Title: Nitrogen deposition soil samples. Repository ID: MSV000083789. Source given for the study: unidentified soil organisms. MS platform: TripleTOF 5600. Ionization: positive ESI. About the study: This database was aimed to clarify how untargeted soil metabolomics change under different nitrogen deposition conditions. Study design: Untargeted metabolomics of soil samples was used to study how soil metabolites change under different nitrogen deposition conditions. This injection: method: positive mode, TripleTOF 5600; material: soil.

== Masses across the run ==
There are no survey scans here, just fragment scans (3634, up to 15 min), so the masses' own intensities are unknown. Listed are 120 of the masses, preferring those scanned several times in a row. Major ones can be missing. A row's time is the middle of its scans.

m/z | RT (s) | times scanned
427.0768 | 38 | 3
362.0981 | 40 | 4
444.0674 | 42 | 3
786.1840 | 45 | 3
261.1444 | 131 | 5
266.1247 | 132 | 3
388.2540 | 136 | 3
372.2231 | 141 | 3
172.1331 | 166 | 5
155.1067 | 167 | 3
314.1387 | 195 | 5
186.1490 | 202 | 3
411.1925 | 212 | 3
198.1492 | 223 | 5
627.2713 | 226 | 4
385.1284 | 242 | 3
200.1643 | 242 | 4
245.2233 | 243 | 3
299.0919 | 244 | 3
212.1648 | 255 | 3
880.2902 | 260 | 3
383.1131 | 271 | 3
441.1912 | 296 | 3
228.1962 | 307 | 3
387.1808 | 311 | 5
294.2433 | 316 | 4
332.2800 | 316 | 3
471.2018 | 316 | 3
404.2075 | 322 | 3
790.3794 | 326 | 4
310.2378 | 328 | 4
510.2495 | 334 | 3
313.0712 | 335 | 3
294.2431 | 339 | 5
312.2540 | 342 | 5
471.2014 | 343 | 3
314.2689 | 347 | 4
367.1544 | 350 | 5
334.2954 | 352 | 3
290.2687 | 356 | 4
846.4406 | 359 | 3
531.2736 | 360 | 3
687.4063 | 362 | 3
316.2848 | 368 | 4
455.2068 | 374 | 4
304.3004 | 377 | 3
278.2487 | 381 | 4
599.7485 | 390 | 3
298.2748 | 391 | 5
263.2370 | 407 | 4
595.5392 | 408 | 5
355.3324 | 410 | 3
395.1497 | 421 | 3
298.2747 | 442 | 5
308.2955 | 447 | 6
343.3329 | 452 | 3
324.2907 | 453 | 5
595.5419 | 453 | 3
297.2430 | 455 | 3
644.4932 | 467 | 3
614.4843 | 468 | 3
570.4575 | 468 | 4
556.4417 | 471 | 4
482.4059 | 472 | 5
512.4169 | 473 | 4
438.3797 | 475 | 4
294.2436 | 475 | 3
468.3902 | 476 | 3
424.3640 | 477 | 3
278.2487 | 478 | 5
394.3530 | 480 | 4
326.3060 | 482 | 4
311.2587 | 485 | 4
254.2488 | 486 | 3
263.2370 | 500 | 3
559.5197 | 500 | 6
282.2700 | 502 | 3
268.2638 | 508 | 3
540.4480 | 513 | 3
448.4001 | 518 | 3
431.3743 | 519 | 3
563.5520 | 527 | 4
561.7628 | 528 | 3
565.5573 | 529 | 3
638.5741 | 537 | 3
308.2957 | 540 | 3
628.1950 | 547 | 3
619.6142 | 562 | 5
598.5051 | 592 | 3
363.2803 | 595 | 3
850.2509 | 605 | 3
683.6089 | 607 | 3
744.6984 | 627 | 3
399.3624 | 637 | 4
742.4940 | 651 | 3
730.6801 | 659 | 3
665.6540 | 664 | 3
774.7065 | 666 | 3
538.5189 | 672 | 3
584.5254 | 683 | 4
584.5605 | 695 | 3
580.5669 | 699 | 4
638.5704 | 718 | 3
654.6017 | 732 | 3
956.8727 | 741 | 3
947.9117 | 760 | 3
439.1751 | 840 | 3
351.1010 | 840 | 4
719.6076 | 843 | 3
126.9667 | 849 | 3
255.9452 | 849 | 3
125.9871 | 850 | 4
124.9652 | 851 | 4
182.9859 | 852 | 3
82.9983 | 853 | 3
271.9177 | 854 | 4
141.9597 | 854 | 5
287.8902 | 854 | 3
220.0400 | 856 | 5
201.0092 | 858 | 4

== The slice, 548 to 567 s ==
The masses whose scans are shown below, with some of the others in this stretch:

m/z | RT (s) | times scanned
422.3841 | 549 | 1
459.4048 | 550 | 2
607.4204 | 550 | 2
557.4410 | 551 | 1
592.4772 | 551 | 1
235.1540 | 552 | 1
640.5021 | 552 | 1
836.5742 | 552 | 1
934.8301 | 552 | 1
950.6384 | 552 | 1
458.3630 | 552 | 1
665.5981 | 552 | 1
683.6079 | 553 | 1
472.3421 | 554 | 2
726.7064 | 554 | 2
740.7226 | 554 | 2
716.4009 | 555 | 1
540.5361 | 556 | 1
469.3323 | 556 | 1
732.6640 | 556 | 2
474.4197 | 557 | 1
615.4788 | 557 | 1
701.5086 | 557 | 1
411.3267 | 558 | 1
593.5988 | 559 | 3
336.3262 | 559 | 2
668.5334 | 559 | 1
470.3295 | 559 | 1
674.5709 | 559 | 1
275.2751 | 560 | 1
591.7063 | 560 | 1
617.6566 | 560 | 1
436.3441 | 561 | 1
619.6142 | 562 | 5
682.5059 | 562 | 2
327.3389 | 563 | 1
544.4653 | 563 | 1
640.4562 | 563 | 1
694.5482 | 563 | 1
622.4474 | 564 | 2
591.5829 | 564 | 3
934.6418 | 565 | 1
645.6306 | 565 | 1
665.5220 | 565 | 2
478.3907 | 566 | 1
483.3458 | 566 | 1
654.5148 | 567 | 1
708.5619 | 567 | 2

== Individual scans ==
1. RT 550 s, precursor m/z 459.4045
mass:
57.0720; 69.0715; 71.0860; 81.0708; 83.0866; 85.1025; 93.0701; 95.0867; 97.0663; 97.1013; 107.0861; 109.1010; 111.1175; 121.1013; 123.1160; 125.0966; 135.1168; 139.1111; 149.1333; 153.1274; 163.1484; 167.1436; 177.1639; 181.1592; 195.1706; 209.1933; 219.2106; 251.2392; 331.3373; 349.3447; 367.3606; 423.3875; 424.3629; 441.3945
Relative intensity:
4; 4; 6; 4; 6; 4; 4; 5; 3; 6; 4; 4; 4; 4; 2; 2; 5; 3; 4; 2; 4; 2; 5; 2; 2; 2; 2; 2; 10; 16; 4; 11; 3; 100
Probably MG 24:0;O, C27H54O5, as [M+H]+.

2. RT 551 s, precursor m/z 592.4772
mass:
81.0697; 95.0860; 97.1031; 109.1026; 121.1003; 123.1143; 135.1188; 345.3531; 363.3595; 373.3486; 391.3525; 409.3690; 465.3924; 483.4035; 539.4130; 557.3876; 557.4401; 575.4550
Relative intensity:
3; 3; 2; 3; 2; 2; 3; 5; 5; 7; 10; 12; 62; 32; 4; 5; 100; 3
[M+NH4]+ of C32H62O8; a weak lead is bis[(2S)-2,3-dihydroxypropyl] hexacosanedioate, O=C(CCCCCCCCCCCCCCCCCCCCCCCCC(=O)OCC(O)CO)OCC(O)CO or something close to it.

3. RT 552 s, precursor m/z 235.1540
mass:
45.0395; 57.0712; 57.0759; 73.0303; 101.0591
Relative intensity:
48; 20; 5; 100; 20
Ion formula probably C11H23O5+. This scan alone may not settle the call. Much of the strong signal is not assigned to this ion.

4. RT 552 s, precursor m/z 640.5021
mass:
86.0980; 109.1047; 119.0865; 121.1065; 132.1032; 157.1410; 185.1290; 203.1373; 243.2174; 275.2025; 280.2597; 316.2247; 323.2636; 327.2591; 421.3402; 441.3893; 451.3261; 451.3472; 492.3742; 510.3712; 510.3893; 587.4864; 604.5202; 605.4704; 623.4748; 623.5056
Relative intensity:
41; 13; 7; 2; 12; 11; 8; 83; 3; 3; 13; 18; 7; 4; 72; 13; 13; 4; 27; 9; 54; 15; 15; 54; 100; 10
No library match. Formula: undetermined. Precursor loses NH3 to 623.4748. Fragments with one fitting formula: 119.0865 C9H11+, 86.0980 C5H12N+. Commonly read as 86.0980 (leucine or isoleucine immonium), though other structures fit.

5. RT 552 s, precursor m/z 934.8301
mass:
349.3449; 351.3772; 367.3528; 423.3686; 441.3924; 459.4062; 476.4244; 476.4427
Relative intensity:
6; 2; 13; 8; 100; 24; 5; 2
Comes out with scan 1, and together they fit one molecule, C27H54O5, as [M+H]+ there and [2M+NH4]+ here. A weak lead: MG 24:0;O, C27H54O5, [2M+NH4]+. Another ion of the same compound would help confirm this.

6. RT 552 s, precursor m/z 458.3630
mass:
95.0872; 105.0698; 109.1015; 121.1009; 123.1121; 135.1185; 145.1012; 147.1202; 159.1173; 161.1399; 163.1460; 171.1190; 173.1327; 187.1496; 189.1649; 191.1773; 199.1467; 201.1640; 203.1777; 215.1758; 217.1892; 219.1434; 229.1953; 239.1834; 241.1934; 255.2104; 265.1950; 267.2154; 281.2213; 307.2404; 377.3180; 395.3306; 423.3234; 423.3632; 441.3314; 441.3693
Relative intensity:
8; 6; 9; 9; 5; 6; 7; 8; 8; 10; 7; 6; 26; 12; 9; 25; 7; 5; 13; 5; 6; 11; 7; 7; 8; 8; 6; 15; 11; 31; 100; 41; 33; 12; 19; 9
Ion formula probably C29H48NO3+.

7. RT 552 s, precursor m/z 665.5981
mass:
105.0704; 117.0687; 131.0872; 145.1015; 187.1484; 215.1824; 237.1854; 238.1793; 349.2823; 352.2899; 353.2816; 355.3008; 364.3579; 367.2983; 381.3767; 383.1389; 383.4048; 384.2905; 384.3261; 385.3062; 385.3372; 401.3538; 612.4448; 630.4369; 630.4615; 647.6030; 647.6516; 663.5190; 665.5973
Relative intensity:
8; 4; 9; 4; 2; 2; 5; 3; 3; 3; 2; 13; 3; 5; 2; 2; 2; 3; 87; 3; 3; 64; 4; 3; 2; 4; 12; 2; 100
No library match. Ranked ion formulas (unconfirmed): C44H77N2O2+ 0.15. Fragments with one fitting formula: 105.0704 C8H9+.

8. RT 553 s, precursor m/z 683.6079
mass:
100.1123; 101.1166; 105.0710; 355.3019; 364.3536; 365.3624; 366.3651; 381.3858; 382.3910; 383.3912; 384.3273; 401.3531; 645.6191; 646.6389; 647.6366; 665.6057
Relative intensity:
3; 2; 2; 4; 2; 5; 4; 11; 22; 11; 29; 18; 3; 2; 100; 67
Ion formula probably C44H79N2O3+. Another ion of the same compound would help confirm this.

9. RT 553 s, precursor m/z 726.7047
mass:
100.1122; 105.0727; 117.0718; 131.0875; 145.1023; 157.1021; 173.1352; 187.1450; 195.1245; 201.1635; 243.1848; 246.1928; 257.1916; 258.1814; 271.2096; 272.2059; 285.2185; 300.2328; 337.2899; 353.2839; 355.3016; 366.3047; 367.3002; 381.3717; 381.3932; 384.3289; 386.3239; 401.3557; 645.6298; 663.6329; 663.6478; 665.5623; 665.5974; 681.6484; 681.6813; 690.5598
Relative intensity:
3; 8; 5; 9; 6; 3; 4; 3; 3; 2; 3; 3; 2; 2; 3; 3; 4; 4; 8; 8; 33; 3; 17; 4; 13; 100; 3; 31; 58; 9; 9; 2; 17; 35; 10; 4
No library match. Formula: undetermined. Precursor loses CH3NO to 681.6813, C2H7N to 681.6484. Fragments with one fitting formula: 145.1023 C11H13+.

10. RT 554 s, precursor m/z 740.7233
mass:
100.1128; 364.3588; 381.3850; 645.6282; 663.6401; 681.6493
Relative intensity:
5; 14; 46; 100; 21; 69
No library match. Ranked ion formulas (unconfirmed): C45H94N3O4+ 0.26. Precursor loses C3H9N to 681.6493.

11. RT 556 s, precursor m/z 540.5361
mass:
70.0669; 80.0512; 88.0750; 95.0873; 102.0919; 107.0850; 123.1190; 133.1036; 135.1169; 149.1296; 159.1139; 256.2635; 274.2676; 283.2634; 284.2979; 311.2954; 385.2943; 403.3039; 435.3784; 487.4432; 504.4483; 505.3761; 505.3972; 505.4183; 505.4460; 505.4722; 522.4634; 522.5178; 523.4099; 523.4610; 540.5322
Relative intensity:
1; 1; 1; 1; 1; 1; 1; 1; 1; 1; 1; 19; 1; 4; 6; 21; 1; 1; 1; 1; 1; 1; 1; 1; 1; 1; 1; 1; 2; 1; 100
The ion is C34H70NO3+.

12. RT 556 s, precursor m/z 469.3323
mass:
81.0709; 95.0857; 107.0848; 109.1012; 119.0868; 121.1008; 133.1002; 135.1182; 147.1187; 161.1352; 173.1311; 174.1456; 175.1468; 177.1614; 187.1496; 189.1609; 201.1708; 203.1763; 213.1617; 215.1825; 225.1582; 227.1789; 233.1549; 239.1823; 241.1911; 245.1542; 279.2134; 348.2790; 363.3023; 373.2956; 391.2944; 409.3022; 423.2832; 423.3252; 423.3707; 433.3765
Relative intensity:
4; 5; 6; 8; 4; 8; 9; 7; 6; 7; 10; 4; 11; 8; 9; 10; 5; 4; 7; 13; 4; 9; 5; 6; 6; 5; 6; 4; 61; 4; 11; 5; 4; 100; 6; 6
The ion is C30H45O4+.

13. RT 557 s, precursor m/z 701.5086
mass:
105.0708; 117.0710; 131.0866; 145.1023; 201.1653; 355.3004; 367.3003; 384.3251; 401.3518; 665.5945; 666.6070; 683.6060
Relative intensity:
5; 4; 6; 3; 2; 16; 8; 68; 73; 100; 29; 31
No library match. Formula: undetermined. Fragments with one fitting formula: 131.0866 C10H11+, 105.0708 C8H9+.

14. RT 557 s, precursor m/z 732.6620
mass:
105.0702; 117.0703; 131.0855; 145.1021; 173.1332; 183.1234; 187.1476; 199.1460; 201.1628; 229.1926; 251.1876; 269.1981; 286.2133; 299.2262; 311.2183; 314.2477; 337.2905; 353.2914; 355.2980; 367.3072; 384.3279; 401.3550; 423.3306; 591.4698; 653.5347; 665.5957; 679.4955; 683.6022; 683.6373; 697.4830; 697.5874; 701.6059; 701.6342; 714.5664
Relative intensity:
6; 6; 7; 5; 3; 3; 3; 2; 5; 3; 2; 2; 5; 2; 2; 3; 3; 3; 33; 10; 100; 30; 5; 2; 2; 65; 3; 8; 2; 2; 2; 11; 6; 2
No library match. Formula: undetermined. Fragments with one fitting formula: 117.0703 C9H9+, 105.0702 C8H9+.

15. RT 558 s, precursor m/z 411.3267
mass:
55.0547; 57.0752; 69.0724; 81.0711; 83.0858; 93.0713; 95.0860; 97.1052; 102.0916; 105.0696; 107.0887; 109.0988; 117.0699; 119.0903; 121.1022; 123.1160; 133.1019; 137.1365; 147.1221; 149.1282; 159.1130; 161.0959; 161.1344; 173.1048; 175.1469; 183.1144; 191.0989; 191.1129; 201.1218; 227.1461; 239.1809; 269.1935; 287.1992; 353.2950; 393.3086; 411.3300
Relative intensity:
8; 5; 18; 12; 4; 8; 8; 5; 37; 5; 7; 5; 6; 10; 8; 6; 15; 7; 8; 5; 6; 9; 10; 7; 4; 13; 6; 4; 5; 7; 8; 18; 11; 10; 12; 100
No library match. Formula: undetermined. Fragments with one fitting formula: 133.1019 C10H13+, 95.0860 C7H11+, 93.0713 C7H9+, 81.0711 C6H9+, 55.0547 C4H7+.

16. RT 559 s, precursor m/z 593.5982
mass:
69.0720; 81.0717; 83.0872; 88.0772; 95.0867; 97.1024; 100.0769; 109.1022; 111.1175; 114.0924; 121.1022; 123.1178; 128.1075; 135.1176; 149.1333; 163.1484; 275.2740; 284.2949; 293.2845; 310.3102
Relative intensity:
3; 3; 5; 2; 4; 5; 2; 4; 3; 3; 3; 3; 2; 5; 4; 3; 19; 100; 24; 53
Ion formula probably C38H77N2O2+.

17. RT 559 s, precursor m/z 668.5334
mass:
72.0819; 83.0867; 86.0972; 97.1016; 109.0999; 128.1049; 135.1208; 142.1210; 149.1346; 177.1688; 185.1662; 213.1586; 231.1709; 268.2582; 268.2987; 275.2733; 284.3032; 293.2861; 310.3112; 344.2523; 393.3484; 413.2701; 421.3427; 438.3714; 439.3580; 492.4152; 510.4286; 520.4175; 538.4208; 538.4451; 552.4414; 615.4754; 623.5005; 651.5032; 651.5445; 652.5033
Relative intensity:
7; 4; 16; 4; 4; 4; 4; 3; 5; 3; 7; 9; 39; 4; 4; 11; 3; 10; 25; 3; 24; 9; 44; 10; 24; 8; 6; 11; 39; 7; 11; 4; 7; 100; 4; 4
Ion C36H70N5O6+, likely [M+NH4]+ of C36H66N4O6; structure open.

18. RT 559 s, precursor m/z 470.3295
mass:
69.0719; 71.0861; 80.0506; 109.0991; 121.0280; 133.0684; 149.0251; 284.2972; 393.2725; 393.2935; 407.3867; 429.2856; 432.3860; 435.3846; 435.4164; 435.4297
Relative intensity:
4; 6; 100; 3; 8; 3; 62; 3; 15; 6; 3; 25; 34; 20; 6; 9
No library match. Formula: undetermined. Fragments with one fitting formula: 80.0506 C5H6N+, 71.0861 C5H11+.

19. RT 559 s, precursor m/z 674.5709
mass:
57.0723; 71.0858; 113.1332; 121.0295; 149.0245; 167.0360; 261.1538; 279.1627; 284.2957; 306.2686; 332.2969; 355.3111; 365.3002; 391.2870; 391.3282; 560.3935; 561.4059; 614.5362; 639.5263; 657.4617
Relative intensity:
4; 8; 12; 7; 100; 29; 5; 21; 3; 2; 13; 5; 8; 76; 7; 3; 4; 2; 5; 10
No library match. Formula: undetermined. Fragments with one fitting formula: 113.1332 C8H17+, 71.0858 C5H11+.

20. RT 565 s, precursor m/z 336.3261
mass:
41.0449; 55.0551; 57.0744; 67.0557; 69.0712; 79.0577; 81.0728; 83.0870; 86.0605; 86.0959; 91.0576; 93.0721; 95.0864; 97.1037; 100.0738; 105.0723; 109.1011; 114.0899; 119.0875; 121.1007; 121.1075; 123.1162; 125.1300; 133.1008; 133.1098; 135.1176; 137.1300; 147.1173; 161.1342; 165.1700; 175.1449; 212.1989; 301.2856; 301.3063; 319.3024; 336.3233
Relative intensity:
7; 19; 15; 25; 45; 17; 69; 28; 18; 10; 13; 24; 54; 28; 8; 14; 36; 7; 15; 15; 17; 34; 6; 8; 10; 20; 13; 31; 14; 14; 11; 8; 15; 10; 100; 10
A weak lead: FA 22:2 amide, C22H41NO, [M+H]+.

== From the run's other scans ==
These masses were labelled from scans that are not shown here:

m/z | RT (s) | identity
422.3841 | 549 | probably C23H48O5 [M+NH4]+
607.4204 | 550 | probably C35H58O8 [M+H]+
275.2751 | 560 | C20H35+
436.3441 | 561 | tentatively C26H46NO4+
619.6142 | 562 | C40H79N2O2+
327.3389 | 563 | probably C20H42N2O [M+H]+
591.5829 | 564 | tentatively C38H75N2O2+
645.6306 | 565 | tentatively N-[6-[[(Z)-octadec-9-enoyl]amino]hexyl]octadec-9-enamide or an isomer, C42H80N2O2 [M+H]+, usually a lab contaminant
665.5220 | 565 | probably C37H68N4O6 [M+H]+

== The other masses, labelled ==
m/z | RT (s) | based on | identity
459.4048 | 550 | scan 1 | likely MG 24:0;O, C27H54O5 [M+H]+
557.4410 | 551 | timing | probably [M+H-H2O]+ of the molecule that gives 592.4772 (C32H62O8)
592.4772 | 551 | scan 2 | tentatively bis[(2S)-2,3-dihydroxypropyl] hexacosanedioate or an isomer, C32H62O8 [M+NH4]+
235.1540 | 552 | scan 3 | tentatively C11H23O5+ (the spectrum may be mixed)
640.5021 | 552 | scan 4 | no label
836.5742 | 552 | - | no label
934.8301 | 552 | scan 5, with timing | probably [2M+NH4]+ of the molecule that gives 459.4048 (likely MG 24:0;O)
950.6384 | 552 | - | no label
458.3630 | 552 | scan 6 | tentatively C29H48NO3+
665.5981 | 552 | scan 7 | no label
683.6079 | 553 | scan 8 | tentatively C44H79N2O3+
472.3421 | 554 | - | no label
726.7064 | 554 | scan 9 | no label
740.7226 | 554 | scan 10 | no label
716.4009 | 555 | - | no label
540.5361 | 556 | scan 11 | C34H70NO3+
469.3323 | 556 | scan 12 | C30H45O4+
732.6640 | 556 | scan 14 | no label
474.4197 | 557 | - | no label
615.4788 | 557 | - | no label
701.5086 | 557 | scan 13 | no label
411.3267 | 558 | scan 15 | no label
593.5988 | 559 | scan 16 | tentatively C38H77N2O2+
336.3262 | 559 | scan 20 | tentatively FA 22:2 amide, C22H41NO [M+H]+, usually a lab contaminant
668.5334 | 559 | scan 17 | probably C36H66N4O6 [M+NH4]+
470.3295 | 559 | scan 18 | no label
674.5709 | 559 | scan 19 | no label
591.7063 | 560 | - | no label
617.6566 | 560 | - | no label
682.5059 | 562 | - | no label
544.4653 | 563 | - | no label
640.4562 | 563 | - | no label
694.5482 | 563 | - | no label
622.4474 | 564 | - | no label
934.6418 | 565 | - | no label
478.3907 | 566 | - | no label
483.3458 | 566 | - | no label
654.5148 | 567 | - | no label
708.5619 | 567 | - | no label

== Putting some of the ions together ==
- At 550 s, 2 masses probably come from one molecule, likely MG 24:0;O (C27H54O5): 459.4048 [M+H]+ and 934.8301 [2M+NH4]+.
- At 551 s, 2 masses probably come from one molecule, tentatively bis[(2S)-2,3-dihydroxypropyl] hexacosanedioate or an isomer (C32H62O8): 592.4772 [M+NH4]+ and 557.4410 [M+H-H2O]+.